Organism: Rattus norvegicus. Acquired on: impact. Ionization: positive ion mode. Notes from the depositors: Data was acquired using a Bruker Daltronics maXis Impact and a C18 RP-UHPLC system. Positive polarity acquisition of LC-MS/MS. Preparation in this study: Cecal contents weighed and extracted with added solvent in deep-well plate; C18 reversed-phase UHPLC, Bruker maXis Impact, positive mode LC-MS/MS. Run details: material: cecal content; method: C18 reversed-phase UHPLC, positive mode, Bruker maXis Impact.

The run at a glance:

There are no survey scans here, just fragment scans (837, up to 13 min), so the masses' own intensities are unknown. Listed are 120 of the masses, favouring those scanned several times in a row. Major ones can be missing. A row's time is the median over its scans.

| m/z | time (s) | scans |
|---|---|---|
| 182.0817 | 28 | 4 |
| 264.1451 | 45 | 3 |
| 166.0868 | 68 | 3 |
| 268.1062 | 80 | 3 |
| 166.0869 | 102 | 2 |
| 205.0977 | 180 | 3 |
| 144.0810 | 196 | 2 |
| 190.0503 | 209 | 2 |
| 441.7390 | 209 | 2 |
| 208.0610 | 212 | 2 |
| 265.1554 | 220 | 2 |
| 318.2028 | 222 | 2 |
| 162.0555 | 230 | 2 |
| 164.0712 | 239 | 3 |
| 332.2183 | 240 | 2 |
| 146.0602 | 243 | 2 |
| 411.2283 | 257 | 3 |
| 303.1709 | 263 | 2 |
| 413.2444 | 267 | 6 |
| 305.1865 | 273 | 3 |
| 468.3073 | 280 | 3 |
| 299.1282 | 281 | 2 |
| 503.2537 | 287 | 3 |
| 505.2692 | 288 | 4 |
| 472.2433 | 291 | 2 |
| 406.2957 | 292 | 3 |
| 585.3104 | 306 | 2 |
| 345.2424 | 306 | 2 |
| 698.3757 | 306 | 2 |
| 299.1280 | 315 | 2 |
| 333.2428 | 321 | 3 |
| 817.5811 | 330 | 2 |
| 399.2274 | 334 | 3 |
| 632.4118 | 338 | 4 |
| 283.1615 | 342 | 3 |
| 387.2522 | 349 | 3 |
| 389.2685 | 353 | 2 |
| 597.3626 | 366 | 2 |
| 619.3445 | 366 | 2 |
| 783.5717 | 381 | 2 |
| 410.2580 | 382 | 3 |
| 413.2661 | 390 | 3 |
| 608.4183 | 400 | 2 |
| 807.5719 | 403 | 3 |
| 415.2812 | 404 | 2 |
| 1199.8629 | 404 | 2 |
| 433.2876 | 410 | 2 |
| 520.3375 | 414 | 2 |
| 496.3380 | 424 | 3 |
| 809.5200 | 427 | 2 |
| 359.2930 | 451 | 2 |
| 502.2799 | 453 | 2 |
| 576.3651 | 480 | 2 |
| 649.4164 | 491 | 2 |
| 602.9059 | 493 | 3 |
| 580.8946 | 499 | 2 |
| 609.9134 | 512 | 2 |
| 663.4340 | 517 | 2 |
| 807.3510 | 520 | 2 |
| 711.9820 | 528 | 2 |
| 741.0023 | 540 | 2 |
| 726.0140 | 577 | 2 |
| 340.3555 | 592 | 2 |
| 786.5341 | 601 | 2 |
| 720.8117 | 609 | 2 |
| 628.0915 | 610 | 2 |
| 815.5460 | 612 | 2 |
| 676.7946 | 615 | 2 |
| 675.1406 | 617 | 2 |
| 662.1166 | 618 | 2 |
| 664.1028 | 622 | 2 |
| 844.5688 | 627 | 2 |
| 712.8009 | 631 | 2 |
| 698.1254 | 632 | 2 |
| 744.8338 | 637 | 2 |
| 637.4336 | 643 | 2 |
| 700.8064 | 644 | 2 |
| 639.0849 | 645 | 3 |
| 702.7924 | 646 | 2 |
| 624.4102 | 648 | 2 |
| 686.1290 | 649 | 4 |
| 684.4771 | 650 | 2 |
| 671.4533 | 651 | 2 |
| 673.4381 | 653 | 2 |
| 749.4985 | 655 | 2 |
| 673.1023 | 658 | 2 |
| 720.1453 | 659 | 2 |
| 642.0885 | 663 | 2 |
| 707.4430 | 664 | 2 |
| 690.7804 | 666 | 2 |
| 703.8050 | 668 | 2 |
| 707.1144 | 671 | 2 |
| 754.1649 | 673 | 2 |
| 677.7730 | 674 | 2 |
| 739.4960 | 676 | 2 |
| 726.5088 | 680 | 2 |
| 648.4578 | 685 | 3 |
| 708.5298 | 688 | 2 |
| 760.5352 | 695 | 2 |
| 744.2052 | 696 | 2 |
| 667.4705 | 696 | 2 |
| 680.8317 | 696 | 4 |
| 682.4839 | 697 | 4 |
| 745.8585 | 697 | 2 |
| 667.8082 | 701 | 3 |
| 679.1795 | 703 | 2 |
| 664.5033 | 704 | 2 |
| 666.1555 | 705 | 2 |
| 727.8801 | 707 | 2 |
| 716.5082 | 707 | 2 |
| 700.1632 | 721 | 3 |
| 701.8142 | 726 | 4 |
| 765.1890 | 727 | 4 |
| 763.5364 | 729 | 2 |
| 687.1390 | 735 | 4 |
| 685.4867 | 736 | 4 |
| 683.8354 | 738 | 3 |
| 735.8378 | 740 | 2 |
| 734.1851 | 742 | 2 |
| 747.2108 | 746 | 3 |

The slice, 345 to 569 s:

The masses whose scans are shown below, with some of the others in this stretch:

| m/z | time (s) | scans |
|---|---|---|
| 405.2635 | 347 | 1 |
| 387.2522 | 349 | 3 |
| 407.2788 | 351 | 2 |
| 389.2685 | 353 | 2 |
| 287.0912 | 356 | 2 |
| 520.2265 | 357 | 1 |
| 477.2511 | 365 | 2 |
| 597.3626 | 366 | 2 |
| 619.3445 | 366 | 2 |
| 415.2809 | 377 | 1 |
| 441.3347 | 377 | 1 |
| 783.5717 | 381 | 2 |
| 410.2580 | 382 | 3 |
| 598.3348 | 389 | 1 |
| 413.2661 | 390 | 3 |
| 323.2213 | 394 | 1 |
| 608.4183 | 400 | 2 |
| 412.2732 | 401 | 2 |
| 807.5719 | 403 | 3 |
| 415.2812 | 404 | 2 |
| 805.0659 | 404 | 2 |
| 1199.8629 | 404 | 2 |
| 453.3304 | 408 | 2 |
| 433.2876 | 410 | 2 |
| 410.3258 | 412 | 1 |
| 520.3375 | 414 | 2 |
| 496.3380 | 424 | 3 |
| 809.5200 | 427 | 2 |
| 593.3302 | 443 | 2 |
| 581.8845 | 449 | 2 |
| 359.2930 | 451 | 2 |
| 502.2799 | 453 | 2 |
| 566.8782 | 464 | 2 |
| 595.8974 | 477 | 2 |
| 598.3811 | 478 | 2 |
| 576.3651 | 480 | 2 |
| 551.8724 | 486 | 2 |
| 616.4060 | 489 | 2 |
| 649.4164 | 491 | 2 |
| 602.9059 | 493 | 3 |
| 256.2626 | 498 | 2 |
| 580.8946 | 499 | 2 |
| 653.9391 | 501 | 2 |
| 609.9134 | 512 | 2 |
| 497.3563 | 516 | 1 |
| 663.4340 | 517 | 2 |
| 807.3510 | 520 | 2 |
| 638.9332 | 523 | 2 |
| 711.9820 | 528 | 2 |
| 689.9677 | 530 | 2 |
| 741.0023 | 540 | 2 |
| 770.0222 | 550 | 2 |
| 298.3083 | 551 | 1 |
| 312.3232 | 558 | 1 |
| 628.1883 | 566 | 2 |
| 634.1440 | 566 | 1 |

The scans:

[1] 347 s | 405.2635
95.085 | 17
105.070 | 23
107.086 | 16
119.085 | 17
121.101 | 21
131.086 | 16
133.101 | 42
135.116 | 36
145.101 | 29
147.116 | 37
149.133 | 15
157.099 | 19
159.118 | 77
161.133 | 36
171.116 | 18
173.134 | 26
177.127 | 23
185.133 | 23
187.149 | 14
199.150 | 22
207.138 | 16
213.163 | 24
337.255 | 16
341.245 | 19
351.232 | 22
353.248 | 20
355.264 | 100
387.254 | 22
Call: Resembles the [M+H]+ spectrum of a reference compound (CC(CCC(=O)O)C1CCC2C3C(O)CC4CC(=O)CCC4(C)C3CCC12C, m/z 391.2843); the precursor differs by +O -H2. So [M+H]+ of C24H36O5. Most simply CH2 oxidized to a carbonyl, position undetermined. The scaffold is a hypothesis.
Assigned peaks: 95.085 = C7H11+; 105.070 = C8H9+; 107.086 = C8H11+; 119.085 = C9H11+; 121.101 = C9H13+; 131.086 = C10H11+; 133.101 = C10H13+; 135.116 = C10H15+; 145.101 = C11H13+; 147.116 = C11H15+; 149.133 = C11H17+; 157.099 = C12H13+; 159.118 = C12H15+; 161.133 = C12H17+; 171.116 = C13H15+; 173.134 = C13H17+; 177.127 = C12H17O+; 185.133 = C14H17+; 187.149 = C14H19+; 199.150 = C15H19+; 207.138 = C13H19O2+; 213.163 = C16H21+; 351.232 = C24H31O2+ (3 H2O lost); 387.254 = C24H35O4+ (H2O lost)

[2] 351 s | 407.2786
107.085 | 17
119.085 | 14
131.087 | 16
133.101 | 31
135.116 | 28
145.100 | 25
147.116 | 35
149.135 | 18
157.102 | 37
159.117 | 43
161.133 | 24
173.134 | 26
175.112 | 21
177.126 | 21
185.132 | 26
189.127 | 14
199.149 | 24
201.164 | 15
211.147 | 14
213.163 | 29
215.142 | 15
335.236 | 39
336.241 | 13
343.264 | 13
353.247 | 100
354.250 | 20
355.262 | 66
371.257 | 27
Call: The ion is C24H39O5+. Likely class: Steroids and steroid derivatives.
Assigned peaks: 107.085 = C8H11+; 119.085 = C9H11+; 131.087 = C10H11+; 133.101 = C10H13+; 135.116 = C10H15+; 145.100 = C11H13+; 147.116 = C11H15+; 157.102 = C12H13+; 159.117 = C12H15+; 161.133 = C12H17+; 173.134 = C13H17+; 175.112 = C12H15O+; 177.126 = C12H17O+; 185.132 = C14H17+; 189.127 = C13H17O+; 199.149 = C15H19+; 201.164 = C15H21+; 211.147 = C16H19+; 213.163 = C16H21+; 215.142 = C15H19O+; 335.236 = C24H31O+; 343.264 = C23H35O2+ (CH2O2 + H2O lost); 353.247 = C24H33O2+ (3 H2O lost); 371.257 = C24H35O3+ (2 H2O lost)

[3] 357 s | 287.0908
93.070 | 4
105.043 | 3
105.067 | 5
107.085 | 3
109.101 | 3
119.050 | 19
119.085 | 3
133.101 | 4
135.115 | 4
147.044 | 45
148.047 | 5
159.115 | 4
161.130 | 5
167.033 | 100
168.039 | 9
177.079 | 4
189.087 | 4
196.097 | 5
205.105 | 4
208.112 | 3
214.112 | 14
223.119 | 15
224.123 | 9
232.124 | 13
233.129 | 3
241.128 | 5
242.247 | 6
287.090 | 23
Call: [M+H]+ of C16H14O5; a weak lead is Sakuranetin, COc1cc(O)c2c(c1)OC(c1ccc(O)cc1)CC2=O or something close to it. Likely class: Flavonoids.
Assigned peaks: 93.070 = C7H9+; 119.050 = C8H7O+; 147.044 = C9H7O2+; 167.033 = C8H7O4+; 287.090 = C16H15O5+ precursor
Structure candidates for C16H14O5 [M+H]+, most likely first: 38% Sakuranetin, COc1cc(O)c2c(c1)OC(c1ccc(O)cc1)CC2=O; 7% Poriol, Cc1c(O)cc2c(c1O)C(=O)CC(c1ccc(O)cc1)O2; 55% other

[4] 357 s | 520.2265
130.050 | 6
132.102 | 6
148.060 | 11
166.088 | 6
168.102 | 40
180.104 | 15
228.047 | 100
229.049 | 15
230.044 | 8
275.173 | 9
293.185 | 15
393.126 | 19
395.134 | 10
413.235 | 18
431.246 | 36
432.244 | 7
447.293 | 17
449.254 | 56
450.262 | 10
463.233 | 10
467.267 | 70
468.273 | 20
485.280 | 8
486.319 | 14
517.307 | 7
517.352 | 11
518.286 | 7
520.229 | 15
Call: Formula: undetermined. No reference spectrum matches.

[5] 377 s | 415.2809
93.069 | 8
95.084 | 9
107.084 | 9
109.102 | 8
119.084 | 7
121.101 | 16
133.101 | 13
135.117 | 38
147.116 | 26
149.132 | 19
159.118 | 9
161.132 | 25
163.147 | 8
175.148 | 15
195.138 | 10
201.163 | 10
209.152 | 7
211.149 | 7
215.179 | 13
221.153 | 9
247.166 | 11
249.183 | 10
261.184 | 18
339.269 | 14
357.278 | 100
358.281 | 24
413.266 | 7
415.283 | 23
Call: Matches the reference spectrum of ChenoDeoxyCholic acid. Formula C24H40O4, ion [M+Na]+, structure CC(CCC(=O)O)C1CCC2C3C(O)CC4CC(O)CCC4(C)C3CCC12C. Alternative with the same formula: Deoxycholic acid (CC(CCC(=O)O)C1CCC2C3CCC4CC(O)CCC4(C)C3CC(O)C12C). Class: Lipids and lipid-like molecules > Steroids and steroid derivatives.
Assigned peaks: 109.102 = C8H13+; 121.101 = C9H13+; 135.117 = C10H15+; 147.116 = C11H15+; 149.132 = C11H17+; 159.118 = C12H15+; 161.132 = C12H17+; 415.283 = C24H40NaO4+ precursor

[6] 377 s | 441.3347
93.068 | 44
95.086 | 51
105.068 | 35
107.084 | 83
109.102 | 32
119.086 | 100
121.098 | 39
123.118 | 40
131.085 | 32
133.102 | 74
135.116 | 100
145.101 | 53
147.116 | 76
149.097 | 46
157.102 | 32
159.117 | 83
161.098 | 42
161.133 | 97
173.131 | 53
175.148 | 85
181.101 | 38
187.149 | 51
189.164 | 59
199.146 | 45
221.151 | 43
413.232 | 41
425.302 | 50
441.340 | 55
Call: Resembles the [M+H]+ spectrum of a known compound (CC(=CCCC(C)C1CCC2(C)C3=CCC4C(C)(C)C(=O)CCC4(C)C3CCC12C)C(=O)O, m/z 455.3520); the precursor differs by -CH2. Likely C29H44O3, observed as [M+H]+. Treat the relationship as a lead only.
Assigned peaks: 93.068 = C7H9+; 95.086 = C7H11+; 107.084 = C8H11+; 109.102 = C8H13+; 119.086 = C9H11+; 123.118 = C9H15+; 131.085 = C10H11+; 133.102 = C10H13+; 135.116 = C10H15+; 145.101 = C11H13+; 147.116 = C11H15+; 149.097 = C10H13O+; 157.102 = C12H13+; 159.117 = C12H15+; 161.098 = C11H13O+; 161.133 = C12H17+; 173.131 = C13H17+; 175.148 = C13H19+; 187.149 = C14H19+; 189.164 = C14H21+; 199.146 = C15H19+; 221.151 = C14H21O2+; 441.340 = C29H45O3+ precursor

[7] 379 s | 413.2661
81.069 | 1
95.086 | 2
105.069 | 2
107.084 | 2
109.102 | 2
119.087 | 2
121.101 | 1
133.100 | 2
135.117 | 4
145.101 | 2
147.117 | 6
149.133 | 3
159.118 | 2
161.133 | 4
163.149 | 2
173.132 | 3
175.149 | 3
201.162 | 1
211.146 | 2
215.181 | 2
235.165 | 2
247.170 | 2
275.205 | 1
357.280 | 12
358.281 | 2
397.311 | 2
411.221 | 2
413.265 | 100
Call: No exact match. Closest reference: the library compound, CC(CCC(=O)O)C1CCC2C3CCC4C(O)C(O)CCC4(C)C3CCC12C ([M+Na]+ 415.2819), shifted by -2.0157 (-H2). So [M+Na]+ of C24H38O4. Suggests two fewer hydrogens (one more ring or double bond). The link is tentative.
Assigned peaks: 95.086 = C7H11+; 105.069 = C8H9+; 109.102 = C8H13+; 119.087 = C9H11+; 121.101 = C9H13+; 135.117 = C10H15+; 145.101 = C11H13+; 147.117 = C11H15+; 149.133 = C11H17+; 159.118 = C12H15+; 161.133 = C12H17+; 163.149 = C12H19+; 173.132 = C13H17+; 175.149 = C13H19+; 215.181 = C16H23+; 235.165 = C13H24NaO2+; 247.170 = C16H23O2+; 413.265 = C24H38NaO4+ precursor

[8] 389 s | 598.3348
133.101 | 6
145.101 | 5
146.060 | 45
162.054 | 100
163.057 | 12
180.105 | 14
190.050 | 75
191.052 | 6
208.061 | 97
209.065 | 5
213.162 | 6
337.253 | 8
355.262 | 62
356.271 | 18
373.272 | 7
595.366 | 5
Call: Tentative formulas, best first: C31H52NO8S+ 0.08. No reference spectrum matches.

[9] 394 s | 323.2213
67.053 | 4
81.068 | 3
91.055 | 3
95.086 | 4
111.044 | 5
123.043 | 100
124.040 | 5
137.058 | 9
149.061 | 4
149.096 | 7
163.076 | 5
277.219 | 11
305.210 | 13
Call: Ion C19H31O4+, likely [M+H]+ of C19H30O4; structure open.
Assigned peaks: 67.053 = C5H7+; 111.044 = C6H7O2+; 123.043 = C7H7O2+; 137.058 = C8H9O2+; 149.096 = C10H13O+; 163.076 = C10H11O2+; 277.219 = C18H29O2+ (CH2O2 lost); 305.210 = C19H29O3+ (H2O lost)
Structure candidates for C19H30O4 [M+H]+, most likely first: 17% O=C(O)CCCCCCCCCCCCc1cc(O)cc(O)c1 (in silico); 83% other

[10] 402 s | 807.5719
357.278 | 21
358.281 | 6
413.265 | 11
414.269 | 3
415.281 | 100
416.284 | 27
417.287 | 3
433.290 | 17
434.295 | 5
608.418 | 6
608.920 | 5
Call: The ion is C48H80NaO8+. Likely class: Steroids and steroid derivatives.

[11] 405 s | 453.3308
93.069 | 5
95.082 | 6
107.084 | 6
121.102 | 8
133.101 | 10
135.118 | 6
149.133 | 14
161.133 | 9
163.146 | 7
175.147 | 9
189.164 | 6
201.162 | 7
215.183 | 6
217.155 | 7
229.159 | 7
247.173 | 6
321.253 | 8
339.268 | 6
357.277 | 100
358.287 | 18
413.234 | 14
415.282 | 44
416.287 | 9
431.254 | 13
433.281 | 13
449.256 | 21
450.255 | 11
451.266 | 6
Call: Ion formula probably C25H45N2O5+.
Assigned peaks: 93.069 = C7H9+; 107.084 = C8H11+; 121.102 = C9H13+; 133.101 = C10H13+; 135.118 = C10H15+; 149.133 = C11H17+; 161.133 = C12H17+; 163.146 = C12H19+; 175.147 = C13H19+; 189.164 = C14H21+; 201.162 = C15H21+; 217.155 = C10H21N2O3+; 229.159 = C16H21O+; 321.253 = C19H33N2O2+
Structure candidates for C25H41NO5 [M+NH4]+, most likely first: 15% CC(CCC(=O)O)C1CCC2C3CCC4CC(OC(N)=O)CCC4(C)C3CC(O)C12C (in silico); 85% other

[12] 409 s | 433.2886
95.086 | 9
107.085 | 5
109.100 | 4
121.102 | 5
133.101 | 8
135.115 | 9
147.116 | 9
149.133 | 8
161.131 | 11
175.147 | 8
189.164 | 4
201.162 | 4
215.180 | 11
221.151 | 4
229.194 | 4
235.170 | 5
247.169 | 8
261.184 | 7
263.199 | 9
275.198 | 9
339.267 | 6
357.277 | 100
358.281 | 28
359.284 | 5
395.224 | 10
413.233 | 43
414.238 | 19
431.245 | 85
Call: Ion formula probably C24H42NaO5+. Another ion of the same compound would help confirm this.

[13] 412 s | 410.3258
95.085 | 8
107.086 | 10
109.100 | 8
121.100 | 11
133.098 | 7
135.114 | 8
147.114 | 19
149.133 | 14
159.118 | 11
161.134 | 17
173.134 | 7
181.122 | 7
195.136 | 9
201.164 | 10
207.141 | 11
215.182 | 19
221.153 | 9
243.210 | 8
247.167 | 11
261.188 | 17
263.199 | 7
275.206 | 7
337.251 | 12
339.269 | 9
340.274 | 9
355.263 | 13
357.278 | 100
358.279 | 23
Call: The ion is C24H44NO4+. Likely class: Steroids and steroid derivatives.
Assigned peaks: 95.085 = C7H11+; 107.086 = C8H11+; 109.100 = C8H13+; 121.100 = C9H13+; 149.133 = C11H17+; 159.118 = C12H15+; 161.134 = C12H17+; 173.134 = C13H17+; 181.122 = C11H17O2+; 195.136 = C12H19O2+; 201.164 = C15H21+; 215.182 = C16H23+; 221.153 = C14H21O2+; 263.199 = C17H27O2+; 339.269 = C24H35O+; 357.278 = C24H37O2+ (2 H2O + NH3 lost)
Structure candidates for C24H40O4 [M+NH4]+, most likely first: 7% Deoxycholic acid, CC(CCC(=O)O)C1CCC2C3CCC4CC(O)CCC4(C)C3CC(O)C12C; 5% ChenoDeoxyCholic acid, CC(CCC(=O)O)C1CCC2C3C(O)CC4CC(O)CCC4(C)C3CCC12C; 4% Hyodeoxycholic acid, CC(CCC(=O)O)C1CCC2C3CC(O)C4CC(O)CCC4(C)C3CCC12C; 84% other

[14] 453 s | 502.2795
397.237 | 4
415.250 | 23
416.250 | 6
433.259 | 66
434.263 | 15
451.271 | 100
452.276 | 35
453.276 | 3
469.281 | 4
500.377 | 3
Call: Tentative formulas, best first: C28H40NO7+ 0.38. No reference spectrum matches.

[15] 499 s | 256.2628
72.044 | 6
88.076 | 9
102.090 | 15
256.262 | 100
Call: Ion C16H34NO+, likely [M+H]+ of C16H33NO; structure open.
Assigned peaks: 72.044 = C3H6NO+; 88.076 = C4H10NO+; 102.090 = C5H12NO+; 256.262 = C16H34NO+ precursor
Structure candidates for C16H33NO [M+H]+, most likely first: 33% N-tetradecylacetamide, CCCCCCCCCCCCCCNC(C)=O; 12% N-(12-methyltridecyl)acetamide, CC(=O)NCCCCCCCCCCCC(C)C; 11% Palmitamide, CCCCCCCCCCCCCCCC(N)=O; 5% N-methylpentadecanamide, CCCCCCCCCCCCCCC(=O)NC; 39% other

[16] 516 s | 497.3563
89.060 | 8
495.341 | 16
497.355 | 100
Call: Ion formula probably C30H50NaO4+. A better scan would help confirm this.

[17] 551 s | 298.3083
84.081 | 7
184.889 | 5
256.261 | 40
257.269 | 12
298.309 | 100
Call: Ion C19H40NO+, likely [M+H]+ of C19H39NO; structure open.
Assigned peaks: 84.081 = C5H10N+; 256.261 = C16H34NO+ (C3H6 lost); 298.309 = C19H40NO+ precursor

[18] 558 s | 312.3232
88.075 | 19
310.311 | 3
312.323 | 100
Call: Ion C20H42NO+, likely [M+H]+ of C20H41NO; structure open.
Assigned peaks: 88.075 = C4H10NO+; 312.323 = C20H42NO+ precursor
Structure candidates for C20H41NO [M+H]+, most likely first: 20% 4-hexadecylmorpholine, CCCCCCCCCCCCCCCCN1CCOCC1; 80% other

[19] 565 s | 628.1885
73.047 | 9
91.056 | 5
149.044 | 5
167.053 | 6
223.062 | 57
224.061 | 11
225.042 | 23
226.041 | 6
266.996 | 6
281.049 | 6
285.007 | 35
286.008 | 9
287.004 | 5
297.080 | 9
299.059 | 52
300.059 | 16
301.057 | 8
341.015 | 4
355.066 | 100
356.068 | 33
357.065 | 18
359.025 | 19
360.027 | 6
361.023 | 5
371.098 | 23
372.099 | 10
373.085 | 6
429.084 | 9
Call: Likely siloxane background ion.

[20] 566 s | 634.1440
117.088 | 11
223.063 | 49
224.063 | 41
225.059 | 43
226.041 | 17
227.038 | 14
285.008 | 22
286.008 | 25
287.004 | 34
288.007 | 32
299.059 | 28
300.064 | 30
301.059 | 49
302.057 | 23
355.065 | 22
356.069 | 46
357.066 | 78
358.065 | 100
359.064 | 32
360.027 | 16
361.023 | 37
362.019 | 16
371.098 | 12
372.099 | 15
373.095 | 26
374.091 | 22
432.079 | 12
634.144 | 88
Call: Tentative formulas, best first: C28H28NO16+ 0.15. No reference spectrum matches.

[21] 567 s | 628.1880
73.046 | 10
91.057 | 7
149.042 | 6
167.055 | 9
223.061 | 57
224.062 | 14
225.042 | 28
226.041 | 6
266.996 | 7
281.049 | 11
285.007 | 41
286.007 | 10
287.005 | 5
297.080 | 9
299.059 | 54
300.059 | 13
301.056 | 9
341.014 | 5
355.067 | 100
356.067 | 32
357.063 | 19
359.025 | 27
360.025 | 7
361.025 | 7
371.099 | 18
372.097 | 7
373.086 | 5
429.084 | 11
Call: Precursor ion composition C27H34NO16+; no structure assigned.
Assigned peaks: 167.055 = C5H11O6+; 223.061 = C11H11O5+; 266.996 = C7H7O11+; 281.049 = C9H13O10+; 285.007 = C7H9O12+; 286.007 = C6H8NO12+; 287.005 = C10H7O10+; 297.080 = C10H17O10+; 299.059 = C9H15O11+; 300.059 = C8H14NO11+; 301.056 = C12H13O9+; 341.014 = C13H9O11+; 355.067 = C15H15O10+; 359.025 = C13H11O12+; 361.025 = C9H13O15+; 371.099 = C16H19O10+; 429.084 = C14H21O15+

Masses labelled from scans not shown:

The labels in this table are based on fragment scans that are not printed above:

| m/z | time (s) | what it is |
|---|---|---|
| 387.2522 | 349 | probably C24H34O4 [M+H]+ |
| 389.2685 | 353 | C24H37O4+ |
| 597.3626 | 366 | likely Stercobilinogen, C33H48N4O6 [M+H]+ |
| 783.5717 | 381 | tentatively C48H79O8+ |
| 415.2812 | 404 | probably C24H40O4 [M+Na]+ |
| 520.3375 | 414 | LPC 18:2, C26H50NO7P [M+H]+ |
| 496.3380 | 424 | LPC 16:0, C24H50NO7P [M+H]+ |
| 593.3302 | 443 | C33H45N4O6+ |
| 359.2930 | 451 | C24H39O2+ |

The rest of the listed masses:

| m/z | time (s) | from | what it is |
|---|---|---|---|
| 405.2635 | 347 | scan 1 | probably C24H36O5 [M+H]+ |
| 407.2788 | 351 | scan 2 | C24H39O5+ |
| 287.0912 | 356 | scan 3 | tentatively Sakuranetin or an isomer, C16H14O5 [M+H]+ |
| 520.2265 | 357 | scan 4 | unlabelled |
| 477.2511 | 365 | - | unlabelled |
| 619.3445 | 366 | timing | probably [M+Na]+ of the molecule that gives 597.3626 (likely Stercobilinogen) |
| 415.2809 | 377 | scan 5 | putatively ChenoDeoxyCholic acid or an isomer, C24H40O4 [M+Na]+ |
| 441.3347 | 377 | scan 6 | probably C29H44O3 [M+H]+ |
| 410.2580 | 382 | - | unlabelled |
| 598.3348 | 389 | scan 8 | unlabelled |
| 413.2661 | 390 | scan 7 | probably C24H38O4 [M+Na]+ |
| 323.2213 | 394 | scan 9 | probably C19H30O4 [M+H]+ |
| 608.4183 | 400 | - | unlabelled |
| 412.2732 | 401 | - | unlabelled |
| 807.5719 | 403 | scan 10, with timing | probably [2M+Na]+ of the molecule that gives 415.2812 (C24H40O4) |
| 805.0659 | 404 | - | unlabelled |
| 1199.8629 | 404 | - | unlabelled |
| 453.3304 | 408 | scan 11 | tentatively C25H45N2O5+ |
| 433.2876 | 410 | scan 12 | tentatively C24H42NaO5+ |
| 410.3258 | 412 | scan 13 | C24H44NO4+ |
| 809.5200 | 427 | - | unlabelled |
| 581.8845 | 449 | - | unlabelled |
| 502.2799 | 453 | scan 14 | unlabelled |
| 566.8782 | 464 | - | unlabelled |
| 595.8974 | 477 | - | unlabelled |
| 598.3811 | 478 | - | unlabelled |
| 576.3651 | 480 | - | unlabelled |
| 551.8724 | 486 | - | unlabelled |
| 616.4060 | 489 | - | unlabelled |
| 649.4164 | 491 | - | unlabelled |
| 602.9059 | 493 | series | probably an ethoxylated polymer, in a series 44.026 Da apart in neutral mass |
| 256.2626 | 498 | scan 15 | probably C16H33NO [M+H]+ |
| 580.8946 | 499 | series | probably an ethoxylated polymer, in a series 44.026 Da apart in neutral mass |
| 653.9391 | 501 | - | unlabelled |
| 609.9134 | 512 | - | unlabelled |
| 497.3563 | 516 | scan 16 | tentatively C30H50NaO4+ |
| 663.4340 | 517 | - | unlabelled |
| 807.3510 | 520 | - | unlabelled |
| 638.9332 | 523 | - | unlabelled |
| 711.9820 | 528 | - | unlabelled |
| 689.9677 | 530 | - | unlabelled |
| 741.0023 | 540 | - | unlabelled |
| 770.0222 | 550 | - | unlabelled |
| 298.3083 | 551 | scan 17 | probably C19H39NO [M+H]+ |
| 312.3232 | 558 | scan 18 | probably C20H41NO [M+H]+ |
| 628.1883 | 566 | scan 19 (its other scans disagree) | probably a siloxane background ion |
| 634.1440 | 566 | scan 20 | unlabelled |

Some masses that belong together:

- At 366 s, 2 masses probably come from one molecule, likely Stercobilinogen (C33H48N4O6): 597.3626 [M+H]+ and 619.3445 [M+Na]+.
- At 404 s, 2 masses probably come from one molecule, C24H40O4: 415.2812 [M+Na]+ and 807.5719 [2M+Na]+.